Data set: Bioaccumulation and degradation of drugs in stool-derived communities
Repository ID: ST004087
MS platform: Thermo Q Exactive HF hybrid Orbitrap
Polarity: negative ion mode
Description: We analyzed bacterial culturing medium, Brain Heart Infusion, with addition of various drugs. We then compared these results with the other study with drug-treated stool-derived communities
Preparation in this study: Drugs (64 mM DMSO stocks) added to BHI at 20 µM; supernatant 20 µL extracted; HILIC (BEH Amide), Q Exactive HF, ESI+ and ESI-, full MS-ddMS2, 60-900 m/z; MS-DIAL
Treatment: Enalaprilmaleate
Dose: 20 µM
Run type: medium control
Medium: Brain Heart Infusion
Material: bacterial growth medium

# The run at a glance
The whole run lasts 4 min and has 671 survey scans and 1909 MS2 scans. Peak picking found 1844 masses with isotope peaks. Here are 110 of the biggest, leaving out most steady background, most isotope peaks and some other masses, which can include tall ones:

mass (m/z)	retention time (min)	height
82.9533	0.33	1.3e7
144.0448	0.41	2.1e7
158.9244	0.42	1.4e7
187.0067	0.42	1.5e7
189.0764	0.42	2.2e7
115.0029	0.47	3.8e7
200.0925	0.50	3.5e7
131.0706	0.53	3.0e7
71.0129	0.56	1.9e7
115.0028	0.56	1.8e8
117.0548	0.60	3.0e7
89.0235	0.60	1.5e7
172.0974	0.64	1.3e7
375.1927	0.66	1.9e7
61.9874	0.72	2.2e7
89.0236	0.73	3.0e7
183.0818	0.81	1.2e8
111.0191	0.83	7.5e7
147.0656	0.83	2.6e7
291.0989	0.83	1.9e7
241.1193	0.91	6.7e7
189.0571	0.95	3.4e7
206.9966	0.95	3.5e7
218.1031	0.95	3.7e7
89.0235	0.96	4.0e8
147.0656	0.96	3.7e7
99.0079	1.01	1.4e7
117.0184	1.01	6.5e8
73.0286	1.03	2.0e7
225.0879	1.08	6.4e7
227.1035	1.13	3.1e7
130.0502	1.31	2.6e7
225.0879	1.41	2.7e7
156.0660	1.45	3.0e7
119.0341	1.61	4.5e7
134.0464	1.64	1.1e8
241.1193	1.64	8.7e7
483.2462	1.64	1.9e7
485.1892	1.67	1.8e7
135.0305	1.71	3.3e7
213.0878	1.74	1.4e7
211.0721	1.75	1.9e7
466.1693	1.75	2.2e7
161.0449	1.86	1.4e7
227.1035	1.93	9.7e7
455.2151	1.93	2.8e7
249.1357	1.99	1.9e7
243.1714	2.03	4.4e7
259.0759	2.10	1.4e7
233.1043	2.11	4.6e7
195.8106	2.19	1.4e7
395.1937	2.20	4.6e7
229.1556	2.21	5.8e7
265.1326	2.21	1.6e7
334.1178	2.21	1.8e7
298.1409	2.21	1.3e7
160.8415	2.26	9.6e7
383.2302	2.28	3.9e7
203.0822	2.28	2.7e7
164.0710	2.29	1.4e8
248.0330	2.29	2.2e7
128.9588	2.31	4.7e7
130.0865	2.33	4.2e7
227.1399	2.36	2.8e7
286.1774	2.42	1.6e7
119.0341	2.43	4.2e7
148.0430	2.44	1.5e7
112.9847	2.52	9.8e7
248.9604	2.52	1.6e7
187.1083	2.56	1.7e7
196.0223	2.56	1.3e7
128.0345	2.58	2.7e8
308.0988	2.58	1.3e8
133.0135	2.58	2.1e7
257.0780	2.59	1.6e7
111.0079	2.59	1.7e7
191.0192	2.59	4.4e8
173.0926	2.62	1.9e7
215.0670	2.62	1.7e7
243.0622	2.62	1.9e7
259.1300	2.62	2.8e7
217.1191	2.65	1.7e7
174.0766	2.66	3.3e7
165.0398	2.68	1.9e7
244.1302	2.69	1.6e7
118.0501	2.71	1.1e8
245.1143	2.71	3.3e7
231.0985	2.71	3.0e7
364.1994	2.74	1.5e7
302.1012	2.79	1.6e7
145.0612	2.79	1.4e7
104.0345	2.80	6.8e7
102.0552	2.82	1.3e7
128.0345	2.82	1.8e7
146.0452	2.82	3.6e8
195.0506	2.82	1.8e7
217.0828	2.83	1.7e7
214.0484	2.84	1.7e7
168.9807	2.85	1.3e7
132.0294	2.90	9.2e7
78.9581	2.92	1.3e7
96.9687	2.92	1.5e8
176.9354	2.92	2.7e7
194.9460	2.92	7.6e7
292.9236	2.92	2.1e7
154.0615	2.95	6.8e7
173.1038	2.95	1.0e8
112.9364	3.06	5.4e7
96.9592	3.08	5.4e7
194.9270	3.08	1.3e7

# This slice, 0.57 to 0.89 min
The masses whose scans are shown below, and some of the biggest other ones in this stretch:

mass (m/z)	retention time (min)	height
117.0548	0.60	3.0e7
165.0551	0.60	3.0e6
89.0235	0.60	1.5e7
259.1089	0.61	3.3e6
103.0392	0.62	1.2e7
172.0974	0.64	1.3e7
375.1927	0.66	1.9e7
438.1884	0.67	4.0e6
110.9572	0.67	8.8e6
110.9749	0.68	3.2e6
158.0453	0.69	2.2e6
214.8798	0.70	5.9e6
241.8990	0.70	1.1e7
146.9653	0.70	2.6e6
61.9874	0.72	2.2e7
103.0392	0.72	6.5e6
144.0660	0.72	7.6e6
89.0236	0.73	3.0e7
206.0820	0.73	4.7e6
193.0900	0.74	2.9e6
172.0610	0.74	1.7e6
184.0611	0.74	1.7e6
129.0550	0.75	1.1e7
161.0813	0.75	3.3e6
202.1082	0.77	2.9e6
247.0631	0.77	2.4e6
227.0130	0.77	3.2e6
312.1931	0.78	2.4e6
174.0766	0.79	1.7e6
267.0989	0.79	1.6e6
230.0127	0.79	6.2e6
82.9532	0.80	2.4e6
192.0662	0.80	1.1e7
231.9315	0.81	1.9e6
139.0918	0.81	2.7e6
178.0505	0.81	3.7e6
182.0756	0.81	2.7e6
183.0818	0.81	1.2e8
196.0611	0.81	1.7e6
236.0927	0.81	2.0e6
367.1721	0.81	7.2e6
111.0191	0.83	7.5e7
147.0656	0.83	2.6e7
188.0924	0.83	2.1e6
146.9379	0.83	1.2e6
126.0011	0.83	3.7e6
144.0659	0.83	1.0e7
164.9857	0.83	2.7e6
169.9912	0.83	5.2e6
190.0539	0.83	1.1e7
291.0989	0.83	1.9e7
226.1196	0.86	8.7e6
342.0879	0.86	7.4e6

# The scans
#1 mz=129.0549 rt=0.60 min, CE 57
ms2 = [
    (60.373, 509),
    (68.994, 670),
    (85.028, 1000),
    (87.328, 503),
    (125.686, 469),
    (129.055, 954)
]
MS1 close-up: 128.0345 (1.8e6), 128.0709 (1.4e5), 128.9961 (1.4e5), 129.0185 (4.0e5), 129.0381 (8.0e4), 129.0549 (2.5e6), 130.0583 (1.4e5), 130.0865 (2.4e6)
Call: Ion formula C6H9O3-; adduct and structure open. A better scan would help confirm this. Much of the strong signal is not assigned to this ion.

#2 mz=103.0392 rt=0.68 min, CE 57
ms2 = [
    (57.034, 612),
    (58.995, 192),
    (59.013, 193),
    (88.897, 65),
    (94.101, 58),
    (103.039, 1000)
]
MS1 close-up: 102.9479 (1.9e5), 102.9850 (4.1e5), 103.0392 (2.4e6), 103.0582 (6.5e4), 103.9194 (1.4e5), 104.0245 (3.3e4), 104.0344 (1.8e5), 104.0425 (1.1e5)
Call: Ion formula C4H7O3-; adduct and structure open.
Assigned peaks: 57.034 = C3H5O- | 59.013 = C2H3O2- | 103.039 = C4H7O3- precursor

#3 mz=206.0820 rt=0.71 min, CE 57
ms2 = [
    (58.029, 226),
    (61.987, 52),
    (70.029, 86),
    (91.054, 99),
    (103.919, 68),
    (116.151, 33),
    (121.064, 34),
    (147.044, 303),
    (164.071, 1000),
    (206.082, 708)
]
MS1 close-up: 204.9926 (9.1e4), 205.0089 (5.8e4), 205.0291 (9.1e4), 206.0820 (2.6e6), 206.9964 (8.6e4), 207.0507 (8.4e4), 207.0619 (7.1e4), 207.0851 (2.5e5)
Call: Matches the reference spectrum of N-acetylphenylalanine. Formula C11H13NO3, ion [M-H]-, structure CC(=O)NC(Cc1ccccc1)C(=O)O. No standard was run, so an isomer is possible.
Assigned peaks: 58.029 = C2H4NO- | 70.029 = C3H4NO- | 91.054 = C7H7- (*Cc1ccccc1) | 147.044 = C9H7O2- (*C(Cc1ccccc1)C(=O)O) | 164.071 = C9H10NO2- | 206.082 = C11H12NO3- precursor

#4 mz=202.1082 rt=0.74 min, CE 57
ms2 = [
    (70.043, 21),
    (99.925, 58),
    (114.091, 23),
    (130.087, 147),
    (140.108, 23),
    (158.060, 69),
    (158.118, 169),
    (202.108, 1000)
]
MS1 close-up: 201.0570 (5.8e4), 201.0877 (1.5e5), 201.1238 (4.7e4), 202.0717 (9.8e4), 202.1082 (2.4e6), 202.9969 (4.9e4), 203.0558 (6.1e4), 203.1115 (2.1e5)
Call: Ion C9H16NO4-, likely [M-H]- of C9H17NO4; structure open. Likely class: Carboxylic acids and derivatives.
Assigned peaks: 114.091 = C6H12NO- | 130.087 = C6H12NO2- | 140.108 = C8H14NO- | 158.118 = C8H16NO2- | 202.108 = C9H16NO4- precursor

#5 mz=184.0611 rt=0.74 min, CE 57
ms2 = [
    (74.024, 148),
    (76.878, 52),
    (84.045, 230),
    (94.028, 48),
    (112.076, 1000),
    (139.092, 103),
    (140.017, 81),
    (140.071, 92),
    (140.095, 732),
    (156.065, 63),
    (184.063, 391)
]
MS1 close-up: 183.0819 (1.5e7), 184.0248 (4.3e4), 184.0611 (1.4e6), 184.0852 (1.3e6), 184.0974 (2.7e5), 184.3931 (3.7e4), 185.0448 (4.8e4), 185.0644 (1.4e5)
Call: Ion formula C8H10NO4-; adduct and structure open. Likely class: Carboxylic acids and derivatives.
Assigned peaks: 74.024 = C2H4NO2- | 84.045 = C4H6NO- | 94.028 = C5H4NO- | 112.076 = C6H10NO- | 140.071 = C7H10NO2- | 156.065 = C7H10NO3-

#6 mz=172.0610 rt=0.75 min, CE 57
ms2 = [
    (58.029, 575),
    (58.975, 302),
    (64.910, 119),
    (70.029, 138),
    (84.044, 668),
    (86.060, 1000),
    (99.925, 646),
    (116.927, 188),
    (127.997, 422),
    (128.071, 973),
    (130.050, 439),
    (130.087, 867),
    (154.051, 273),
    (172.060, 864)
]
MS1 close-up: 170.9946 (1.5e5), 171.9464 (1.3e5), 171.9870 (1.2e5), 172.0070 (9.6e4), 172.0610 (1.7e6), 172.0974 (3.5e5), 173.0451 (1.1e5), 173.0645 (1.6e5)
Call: Ion C7H10NO4-, likely [M-H]- of C7H11NO4; structure open.
Structure candidates for C7H11NO4 [M-H]-, most likely first: 2-acetamido-5-oxopentanoic acid, CC(=O)NC(CCC=O)C(=O)O, p=0.19 | CC(=O)C(=O)NCCCC(=O)O (in silico), p=0.05 | other, p=0.76
Assigned peaks: 58.029 = C2H4NO- | 70.029 = C3H4NO- | 84.044 = C4H6NO- | 86.060 = C4H8NO- | 127.997 = C4H2NO4- | 128.071 = C6H10NO2- | 130.050 = C5H8NO3- | 154.051 = C7H8NO3- | 172.060 = C7H10NO4- precursor

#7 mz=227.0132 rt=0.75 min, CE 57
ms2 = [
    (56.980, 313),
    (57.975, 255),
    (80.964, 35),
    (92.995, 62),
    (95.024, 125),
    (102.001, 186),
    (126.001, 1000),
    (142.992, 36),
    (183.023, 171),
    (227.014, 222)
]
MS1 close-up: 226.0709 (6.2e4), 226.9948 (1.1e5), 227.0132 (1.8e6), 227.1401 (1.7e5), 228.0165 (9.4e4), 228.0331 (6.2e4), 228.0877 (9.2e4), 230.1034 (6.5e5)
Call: Ion C8H7N2O4S-, likely [M-H]- of C8H8N2O4S; structure open.
Assigned peaks: 56.980 = C2HS- | 57.975 = CNS- | 95.024 = C4H3N2O- | 102.001 = C3H4NOS- | 126.001 = C5H4NOS- | 183.023 = C7H7N2O2S- | 227.014 = C8H7N2O4S- precursor

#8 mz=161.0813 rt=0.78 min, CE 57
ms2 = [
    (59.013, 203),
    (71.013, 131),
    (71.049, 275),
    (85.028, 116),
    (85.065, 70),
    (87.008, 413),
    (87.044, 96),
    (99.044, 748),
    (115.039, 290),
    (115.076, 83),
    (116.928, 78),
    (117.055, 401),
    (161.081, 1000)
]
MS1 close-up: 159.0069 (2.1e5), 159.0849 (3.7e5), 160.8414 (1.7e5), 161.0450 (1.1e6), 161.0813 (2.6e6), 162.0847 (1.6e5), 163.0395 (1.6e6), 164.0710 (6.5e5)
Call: Ion formula C7H13O4-; adduct and structure open.
Assigned peaks: 59.013 = C2H3O2- | 71.013 = C3H3O2- | 71.049 = C4H7O- | 85.028 = C4H5O2- | 85.065 = C5H9O- | 87.008 = C3H3O3- | 87.044 = C4H7O2- | 99.044 = C5H7O2- | 115.039 = C5H7O3- | 115.076 = C6H11O2- | 117.055 = C5H9O3- | 161.081 = C7H13O4- precursor

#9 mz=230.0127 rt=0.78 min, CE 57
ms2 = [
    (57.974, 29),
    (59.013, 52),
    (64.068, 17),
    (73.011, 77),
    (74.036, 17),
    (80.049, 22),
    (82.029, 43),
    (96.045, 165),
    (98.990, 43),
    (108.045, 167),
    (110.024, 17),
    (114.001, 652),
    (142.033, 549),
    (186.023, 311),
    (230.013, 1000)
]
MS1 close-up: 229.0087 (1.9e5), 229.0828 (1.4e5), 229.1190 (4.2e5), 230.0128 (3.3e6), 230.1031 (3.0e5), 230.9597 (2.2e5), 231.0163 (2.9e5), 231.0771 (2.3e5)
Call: Tentatively O=C(O)C1CSC2(C(=O)O)CCC(=O)N12 (C8H9NO5S, [M-H]-).
Structure candidates for C8H9NO5S [M-H]-, most likely first: O=C(O)C1CSC2(C(=O)O)CCC(=O)N12, p=0.54 | other, p=0.46
Assigned peaks: 57.974 = CNS- | 59.013 = C2H3O2- | 73.011 = C3H5S- | 82.029 = C4H4NO- | 96.045 = C5H6NO- | 98.990 = C4H3OS- | 108.045 = C6H6NO- | 114.001 = C4H4NOS- | 142.033 = C6H8NOS- | 186.023 = C7H8NO3S- | 230.013 = C8H8NO5S- precursor

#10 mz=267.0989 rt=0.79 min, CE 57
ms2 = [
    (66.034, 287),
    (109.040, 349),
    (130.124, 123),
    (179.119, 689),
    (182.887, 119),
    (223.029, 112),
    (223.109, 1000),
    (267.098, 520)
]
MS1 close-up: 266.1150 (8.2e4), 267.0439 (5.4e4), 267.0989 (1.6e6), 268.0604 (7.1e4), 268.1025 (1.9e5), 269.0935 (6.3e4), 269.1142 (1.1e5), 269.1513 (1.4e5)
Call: Ion formula C12H15N2O5-; adduct and structure open. Likely class: Carboxylic acids and derivatives.
Assigned peaks: 66.034 = C4H4N- | 109.040 = C5H5N2O- | 179.119 = C10H15N2O- | 223.109 = C11H15N2O3- | 267.098 = C12H15N2O5- precursor

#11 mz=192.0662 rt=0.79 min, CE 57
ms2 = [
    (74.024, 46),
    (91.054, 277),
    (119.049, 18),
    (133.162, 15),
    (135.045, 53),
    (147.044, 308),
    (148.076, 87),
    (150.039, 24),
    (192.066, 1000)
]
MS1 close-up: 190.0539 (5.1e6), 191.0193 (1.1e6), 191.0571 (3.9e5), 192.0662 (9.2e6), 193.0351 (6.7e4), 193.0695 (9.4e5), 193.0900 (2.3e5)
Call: [M-H]- of C10H11NO3, probably N-Formyl-phenylalanine, O=CNC(Cc1ccccc1)C(=O)O. Likely class: Carboxylic acids and derivatives.
Structure candidates for C10H11NO3 [M-H]-, most likely first: N-Formyl-phenylalanine, O=CNC(Cc1ccccc1)C(=O)O, p=0.79 | other, p=0.21
Assigned peaks: 74.024 = C2H4NO2- glycinate | 91.054 = C7H7- (*Cc1ccccc1) | 119.049 = C8H7O- | 135.045 = C8H7O2- | 147.044 = C9H7O2- | 148.076 = C9H10NO- | 192.066 = C10H10NO3- precursor

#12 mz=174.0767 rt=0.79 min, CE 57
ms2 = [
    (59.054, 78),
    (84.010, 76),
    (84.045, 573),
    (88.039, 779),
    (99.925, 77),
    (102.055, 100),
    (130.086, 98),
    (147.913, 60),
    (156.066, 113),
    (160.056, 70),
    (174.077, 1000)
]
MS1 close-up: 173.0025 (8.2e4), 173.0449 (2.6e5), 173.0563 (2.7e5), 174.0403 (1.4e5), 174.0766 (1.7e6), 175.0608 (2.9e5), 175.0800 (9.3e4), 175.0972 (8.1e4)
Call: Ion formula C7H12NO4-; adduct and structure open.
Assigned peaks: 84.010 = C3H2NO2- | 84.045 = C4H6NO- | 88.039 = C3H6NO2- | 102.055 = C4H8NO2- | 130.086 = C6H12NO2- | 156.066 = C7H10NO3- | 174.077 = C7H12NO4- precursor

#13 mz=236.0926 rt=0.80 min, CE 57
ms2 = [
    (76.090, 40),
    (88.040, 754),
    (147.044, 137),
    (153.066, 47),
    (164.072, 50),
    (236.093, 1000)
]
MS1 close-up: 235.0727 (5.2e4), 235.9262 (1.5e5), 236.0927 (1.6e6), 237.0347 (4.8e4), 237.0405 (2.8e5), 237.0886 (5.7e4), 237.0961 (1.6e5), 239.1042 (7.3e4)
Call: Tentatively N-lactoyl-phenylalanine, CC(O)C(=O)NC(Cc1ccccc1)C(=O)O or a related isomer (C12H15NO4, [M-H]-). Likely class: Carboxylic acids and derivatives.
Structure candidates for C12H15NO4 [M-H]-, most likely first: N-lactoyl-phenylalanine, CC(O)C(=O)NC(Cc1ccccc1)C(=O)O, p=0.31 | 1-carboxyethylphenylalanine, CC(NC(Cc1ccccc1)C(=O)O)C(=O)O, p=0.06 | 2-[(2-methoxyacetyl)amino]-3-phenylpropanoic acid, COCC(=O)NC(Cc1ccccc1)C(=O)O, p=0.04 | other, p=0.59
Assigned peaks: 88.040 = C3H6NO2- | 147.044 = C9H7O2- | 164.072 = C9H10NO2- | 236.093 = C12H14NO4- precursor

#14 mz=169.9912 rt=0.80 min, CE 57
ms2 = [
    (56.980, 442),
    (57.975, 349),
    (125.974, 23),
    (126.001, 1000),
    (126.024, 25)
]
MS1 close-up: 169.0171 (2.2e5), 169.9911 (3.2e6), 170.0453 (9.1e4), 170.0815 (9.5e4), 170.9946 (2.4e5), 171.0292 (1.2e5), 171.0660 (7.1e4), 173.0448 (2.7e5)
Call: Ion C6H4NO3S-, likely [M-H]- of C6H5NO3S; structure open.
Structure candidates for C6H5NO3S [M-H]-, most likely first: 2-acetyl-1,3-thiazole-4-carboxylic acid, CC(=O)c1nc(C(=O)O)cs1, p=0.23 | 5-acetyl-1,3-thiazole-2-carboxylic acid, CC(=O)c1cnc(C(=O)O)s1, p=0.04 | 2-acetyl-1,3-thiazole-5-carboxylic acid, CC(=O)c1ncc(C(=O)O)s1, p=0.03 | other, p=0.70
Assigned peaks: 56.980 = C2HS- | 57.975 = CNS- | 126.001 = C5H4NOS-

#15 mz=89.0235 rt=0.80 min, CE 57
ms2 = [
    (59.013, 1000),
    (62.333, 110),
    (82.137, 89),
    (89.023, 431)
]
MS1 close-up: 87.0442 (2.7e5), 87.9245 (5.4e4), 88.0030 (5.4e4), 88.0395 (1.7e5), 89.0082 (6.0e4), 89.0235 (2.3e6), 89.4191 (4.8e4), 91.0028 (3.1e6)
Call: Ion C3H5O3-, likely [M-H]- of C3H6O3; structure open. A better scan would help confirm this.
Structure candidates for C3H6O3 [M-H]-, most likely first: 3-hydroxypropionic acid, O=C(O)CCO, p=0.05 | Methoxyacetic acid, COCC(=O)O, p=0.03 | 3-(hydroxymethyl)oxiran-2-ol, OCC1OC1O, p=0.03 | other, p=0.89
Assigned peaks: 59.013 = C2H3O2- | 89.023 = C3H5O3- precursor

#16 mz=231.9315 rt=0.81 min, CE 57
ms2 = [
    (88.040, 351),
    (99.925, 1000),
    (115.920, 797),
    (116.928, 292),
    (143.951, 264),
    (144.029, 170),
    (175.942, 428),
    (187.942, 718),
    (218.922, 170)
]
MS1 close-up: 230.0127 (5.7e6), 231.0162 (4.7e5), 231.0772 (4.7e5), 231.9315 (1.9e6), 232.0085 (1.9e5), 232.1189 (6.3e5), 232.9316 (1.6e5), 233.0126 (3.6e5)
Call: Likely inorganic or metal-containing ion.

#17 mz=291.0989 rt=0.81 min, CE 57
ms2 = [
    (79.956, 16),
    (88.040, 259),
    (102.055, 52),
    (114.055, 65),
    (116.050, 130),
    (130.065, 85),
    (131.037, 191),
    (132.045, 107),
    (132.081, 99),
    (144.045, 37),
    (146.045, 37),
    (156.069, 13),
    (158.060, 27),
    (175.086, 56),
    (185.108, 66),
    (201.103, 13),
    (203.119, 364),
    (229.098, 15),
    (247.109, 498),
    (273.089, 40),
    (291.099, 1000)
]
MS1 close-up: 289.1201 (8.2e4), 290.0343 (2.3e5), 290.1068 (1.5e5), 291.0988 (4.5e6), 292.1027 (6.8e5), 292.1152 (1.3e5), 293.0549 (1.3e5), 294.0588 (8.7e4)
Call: Ion formula probably C14H15N2O5-.
Assigned peaks: 88.040 = C3H6NO2- | 102.055 = C4H8NO2- | 114.055 = C5H8NO2- | 116.050 = C8H6N- | 130.065 = C9H8N- | 132.045 = C8H6NO- | 132.081 = C9H10N- | 144.045 = C9H6NO- | 146.045 = C5H8NO4- | 158.060 = C10H8NO- | 175.086 = C10H11N2O- | 185.108 = C12H13N2- | 203.119 = C12H15N2O- | 247.109 = C13H15N2O3- | 273.089 = C14H13N2O4- | 291.099 = C14H15N2O5- precursor

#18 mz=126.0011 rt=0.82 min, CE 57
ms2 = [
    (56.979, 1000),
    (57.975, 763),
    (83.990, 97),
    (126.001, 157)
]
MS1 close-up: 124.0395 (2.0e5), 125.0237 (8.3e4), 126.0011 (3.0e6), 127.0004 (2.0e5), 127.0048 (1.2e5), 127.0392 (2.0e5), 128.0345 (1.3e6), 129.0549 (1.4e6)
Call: Elutes with scan 14, which has this ion among its fragments, so it may be a piece formed before the scan. Going by this scan only: Ion C5H4NOS-, likely [M-H]- of C5H5NOS; structure open.
Structure candidates for C5H5NOS [M-H]-, most likely first: 2-sulfanyl-1H-pyridin-4-one, O=c1cc[nH]c(S)c1, p=0.11 | 2-Acetylthiazole, CC(=O)c1nccs1, p=0.04 | other, p=0.85
Assigned peaks: 56.979 = C2HS- | 57.975 = CNS- | 83.990 = C3H2NS- | 126.001 = C5H4NOS- precursor

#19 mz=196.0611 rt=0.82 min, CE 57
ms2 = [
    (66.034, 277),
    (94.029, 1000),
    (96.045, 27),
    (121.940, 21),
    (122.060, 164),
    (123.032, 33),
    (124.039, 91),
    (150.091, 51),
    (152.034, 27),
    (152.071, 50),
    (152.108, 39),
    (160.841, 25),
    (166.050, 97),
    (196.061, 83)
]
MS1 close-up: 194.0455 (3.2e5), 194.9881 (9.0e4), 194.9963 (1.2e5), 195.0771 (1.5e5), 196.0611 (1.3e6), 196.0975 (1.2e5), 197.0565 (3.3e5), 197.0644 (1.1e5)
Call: Ion C9H10NO4-, likely [M-H]- of C9H11NO4; structure open.
Structure candidates for C9H11NO4 [M-H]-, most likely first: alapyridaine, CC(C(=O)[O-])[n+]1cc(O)ccc1CO, p=0.06 | 2-[2-formyl-5-(hydroxymethyl)pyrrol-1-yl]propanoic acid, CC(C(=O)O)n1c(C=O)ccc1CO (in silico), p=0.03 | CCn1cc(C(=O)O)c(=O)cc1CO (in silico), p=0.03 | other, p=0.88
Assigned peaks: 66.034 = C4H4N- | 94.029 = C5H4NO- | 122.060 = C7H8NO- | 124.039 = C6H6NO2- | 152.071 = C8H10NO2- | 166.050 = C8H8NO3- | 196.061 = C9H10NO4- precursor

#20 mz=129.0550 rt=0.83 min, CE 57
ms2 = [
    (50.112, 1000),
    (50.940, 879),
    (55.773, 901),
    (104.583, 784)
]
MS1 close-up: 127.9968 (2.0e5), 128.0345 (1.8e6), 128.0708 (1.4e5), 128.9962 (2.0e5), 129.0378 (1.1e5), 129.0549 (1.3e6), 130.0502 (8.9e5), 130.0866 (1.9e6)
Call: Ion formula probably C6H9O3-. A better scan would help confirm this. Much of the strong signal is not assigned to this ion.

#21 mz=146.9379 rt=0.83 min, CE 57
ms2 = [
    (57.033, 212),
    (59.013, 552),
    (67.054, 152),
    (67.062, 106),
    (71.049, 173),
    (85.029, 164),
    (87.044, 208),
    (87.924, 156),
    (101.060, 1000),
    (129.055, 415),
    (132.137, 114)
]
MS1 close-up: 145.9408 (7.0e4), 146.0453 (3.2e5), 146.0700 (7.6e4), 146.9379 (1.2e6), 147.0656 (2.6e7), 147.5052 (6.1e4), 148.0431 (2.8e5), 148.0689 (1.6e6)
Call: Likely inorganic or metal-containing ion. A better scan would help confirm this. The spectrum may be mixed.

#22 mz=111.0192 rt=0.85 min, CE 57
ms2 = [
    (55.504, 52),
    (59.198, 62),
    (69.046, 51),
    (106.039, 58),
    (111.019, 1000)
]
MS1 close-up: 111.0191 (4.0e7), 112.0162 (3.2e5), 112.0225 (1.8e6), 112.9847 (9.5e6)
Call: Ion formula probably C4H3N2O2-. A better scan would help confirm this.

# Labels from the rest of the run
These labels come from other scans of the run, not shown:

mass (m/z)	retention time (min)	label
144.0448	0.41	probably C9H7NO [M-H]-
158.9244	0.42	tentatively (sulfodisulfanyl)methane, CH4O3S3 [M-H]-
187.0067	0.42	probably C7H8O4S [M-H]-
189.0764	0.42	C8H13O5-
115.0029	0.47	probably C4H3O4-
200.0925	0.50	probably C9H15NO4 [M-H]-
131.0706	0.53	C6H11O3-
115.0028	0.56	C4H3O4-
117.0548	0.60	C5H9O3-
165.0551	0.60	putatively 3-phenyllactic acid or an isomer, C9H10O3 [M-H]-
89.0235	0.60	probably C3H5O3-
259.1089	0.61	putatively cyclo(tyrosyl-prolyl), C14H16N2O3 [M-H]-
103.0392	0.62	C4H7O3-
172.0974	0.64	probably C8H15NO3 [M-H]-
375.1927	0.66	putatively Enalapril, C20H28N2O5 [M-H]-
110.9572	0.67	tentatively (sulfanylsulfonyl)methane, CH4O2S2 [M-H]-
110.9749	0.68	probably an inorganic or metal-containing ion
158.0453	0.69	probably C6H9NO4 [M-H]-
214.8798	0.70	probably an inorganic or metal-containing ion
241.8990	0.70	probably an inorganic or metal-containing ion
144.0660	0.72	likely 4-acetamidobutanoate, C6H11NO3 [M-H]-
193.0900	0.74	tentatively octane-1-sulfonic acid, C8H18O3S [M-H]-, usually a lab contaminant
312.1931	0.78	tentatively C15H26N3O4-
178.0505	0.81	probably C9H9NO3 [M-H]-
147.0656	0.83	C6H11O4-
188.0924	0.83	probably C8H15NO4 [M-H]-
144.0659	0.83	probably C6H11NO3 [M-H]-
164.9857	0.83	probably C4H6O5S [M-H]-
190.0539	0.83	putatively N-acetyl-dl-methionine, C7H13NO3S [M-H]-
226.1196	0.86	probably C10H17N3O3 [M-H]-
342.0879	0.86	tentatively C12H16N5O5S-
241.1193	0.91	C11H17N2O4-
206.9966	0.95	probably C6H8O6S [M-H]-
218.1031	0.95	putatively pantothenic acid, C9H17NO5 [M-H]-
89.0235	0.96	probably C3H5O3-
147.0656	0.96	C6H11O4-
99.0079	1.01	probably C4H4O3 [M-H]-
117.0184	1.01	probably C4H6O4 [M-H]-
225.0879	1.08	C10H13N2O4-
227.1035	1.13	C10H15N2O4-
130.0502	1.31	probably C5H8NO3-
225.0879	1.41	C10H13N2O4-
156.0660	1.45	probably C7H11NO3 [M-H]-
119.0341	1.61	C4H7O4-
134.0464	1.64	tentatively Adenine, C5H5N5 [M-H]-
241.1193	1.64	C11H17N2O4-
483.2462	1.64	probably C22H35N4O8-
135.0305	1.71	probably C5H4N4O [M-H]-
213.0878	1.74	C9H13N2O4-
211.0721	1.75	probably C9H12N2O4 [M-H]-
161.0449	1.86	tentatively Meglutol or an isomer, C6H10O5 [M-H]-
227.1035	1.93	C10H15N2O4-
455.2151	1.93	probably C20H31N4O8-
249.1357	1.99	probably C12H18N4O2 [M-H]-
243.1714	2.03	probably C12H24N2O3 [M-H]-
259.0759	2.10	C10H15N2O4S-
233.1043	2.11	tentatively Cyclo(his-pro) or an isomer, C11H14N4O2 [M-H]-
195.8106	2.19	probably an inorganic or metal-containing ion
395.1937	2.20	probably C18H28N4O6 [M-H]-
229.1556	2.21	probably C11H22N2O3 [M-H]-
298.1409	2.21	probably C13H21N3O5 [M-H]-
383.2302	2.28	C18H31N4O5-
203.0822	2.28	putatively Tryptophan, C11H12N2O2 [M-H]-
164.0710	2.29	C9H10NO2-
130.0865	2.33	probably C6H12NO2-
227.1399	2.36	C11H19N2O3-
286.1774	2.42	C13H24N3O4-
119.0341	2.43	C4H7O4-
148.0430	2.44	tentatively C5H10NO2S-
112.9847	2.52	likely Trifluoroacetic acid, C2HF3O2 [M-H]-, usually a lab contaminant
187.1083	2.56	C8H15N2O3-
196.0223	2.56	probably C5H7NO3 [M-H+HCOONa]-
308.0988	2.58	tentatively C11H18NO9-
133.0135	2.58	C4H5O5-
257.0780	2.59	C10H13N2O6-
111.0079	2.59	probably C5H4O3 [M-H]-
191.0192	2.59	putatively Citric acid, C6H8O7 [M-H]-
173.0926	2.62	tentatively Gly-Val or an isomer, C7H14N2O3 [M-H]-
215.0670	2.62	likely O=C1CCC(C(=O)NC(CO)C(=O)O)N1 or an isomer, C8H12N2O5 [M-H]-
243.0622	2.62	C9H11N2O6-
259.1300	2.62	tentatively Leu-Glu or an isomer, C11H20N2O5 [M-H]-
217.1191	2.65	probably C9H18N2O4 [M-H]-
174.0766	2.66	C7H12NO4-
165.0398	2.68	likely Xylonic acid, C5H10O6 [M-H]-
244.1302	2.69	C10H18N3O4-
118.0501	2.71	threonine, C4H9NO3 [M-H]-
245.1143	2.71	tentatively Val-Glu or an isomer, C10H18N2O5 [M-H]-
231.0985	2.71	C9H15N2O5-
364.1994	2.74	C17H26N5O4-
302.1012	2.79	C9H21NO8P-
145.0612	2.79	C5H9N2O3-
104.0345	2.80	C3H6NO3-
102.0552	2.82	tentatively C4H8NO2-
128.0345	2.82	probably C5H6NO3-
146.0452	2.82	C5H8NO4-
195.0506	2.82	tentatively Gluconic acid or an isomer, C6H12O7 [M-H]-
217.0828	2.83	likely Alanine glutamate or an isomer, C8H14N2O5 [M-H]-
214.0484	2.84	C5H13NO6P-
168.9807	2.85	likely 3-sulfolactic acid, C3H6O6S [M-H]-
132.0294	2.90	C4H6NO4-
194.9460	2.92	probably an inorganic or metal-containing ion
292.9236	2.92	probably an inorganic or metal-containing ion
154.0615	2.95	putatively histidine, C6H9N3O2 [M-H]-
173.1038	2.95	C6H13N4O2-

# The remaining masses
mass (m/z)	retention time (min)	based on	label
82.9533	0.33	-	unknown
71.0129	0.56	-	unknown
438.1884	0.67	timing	probably [M+NO3]- of the molecule that gives 375.1927 (putatively Enalapril)
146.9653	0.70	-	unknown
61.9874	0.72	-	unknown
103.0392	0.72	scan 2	C4H7O3-
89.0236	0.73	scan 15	probably C3H6O3 [M-H]-
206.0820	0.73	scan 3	putatively N-acetylphenylalanine, C11H13NO3 [M-H]-
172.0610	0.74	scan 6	probably C7H11NO4 [M-H]-
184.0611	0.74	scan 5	C8H10NO4-
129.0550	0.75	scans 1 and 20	probably C6H9O3- (the spectrum may be mixed)
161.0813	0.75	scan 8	C7H13O4-
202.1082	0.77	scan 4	probably C9H17NO4 [M-H]-
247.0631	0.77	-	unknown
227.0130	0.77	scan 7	probably C8H8N2O4S [M-H]-
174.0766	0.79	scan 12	C7H12NO4-
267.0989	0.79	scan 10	C12H15N2O5-
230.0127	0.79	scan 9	tentatively O=C(O)C1CSC2(C(=O)O)CCC(=O)N12, C8H9NO5S [M-H]-
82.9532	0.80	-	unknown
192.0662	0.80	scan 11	likely N-Formyl-phenylalanine, C10H11NO3 [M-H]-
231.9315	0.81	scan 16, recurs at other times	probably an inorganic or metal-containing ion (perhaps background, or a peak's tail)
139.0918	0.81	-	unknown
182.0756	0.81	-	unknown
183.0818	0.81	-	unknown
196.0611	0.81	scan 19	probably C9H11NO4 [M-H]-
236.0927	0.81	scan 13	tentatively N-lactoyl-phenylalanine or an isomer, C12H15NO4 [M-H]-
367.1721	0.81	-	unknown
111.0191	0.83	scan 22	tentatively C4H3N2O2-
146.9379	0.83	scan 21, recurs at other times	probably an inorganic or metal-containing ion (perhaps background, or a peak's tail)
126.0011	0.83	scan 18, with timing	C5H4NOS-, probably an in-source fragment of the molecule that gives 169.9912 (C6H5NO3S)
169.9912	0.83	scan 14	probably C6H5NO3S [M-H]-
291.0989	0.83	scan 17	tentatively C14H15N2O5-
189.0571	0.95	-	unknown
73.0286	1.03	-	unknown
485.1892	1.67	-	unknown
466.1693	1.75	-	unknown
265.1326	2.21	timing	probably [M+Cl]- of the molecule that gives 229.1556 (C11H22N2O3)
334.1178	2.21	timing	probably [M+Cl]- of the molecule that gives 298.1409 (C13H21N3O5)
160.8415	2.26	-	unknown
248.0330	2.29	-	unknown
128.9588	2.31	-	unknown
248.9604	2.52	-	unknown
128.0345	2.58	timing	probably [M-H]- of the molecule that gives 196.0223 (C5H7NO3)
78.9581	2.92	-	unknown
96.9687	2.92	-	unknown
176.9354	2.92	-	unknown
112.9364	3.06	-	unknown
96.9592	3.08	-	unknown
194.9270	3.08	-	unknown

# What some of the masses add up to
- At 0.66 min, 2 masses probably come from one molecule, putatively Enalapril (C20H28N2O5): 375.1927 [M-H]- and 438.1884 [M+NO3]-.
- At 0.83 min, 2 masses probably come from one molecule, C6H5NO3S: 169.9912 [M-H]- and 126.0011 fragment.
- At 2.21 min, 2 masses probably come from one molecule, C11H22N2O3: 229.1556 [M-H]- and 265.1326 [M+Cl]-.
- At 2.21 min, 2 masses probably come from one molecule, C13H21N3O5: 298.1409 [M-H]- and 334.1178 [M+Cl]-.
- At 2.56 min, 2 masses probably come from one molecule, C5H7NO3: 196.0223 [M-H+HCOONa]- and 128.0345 [M-H]-.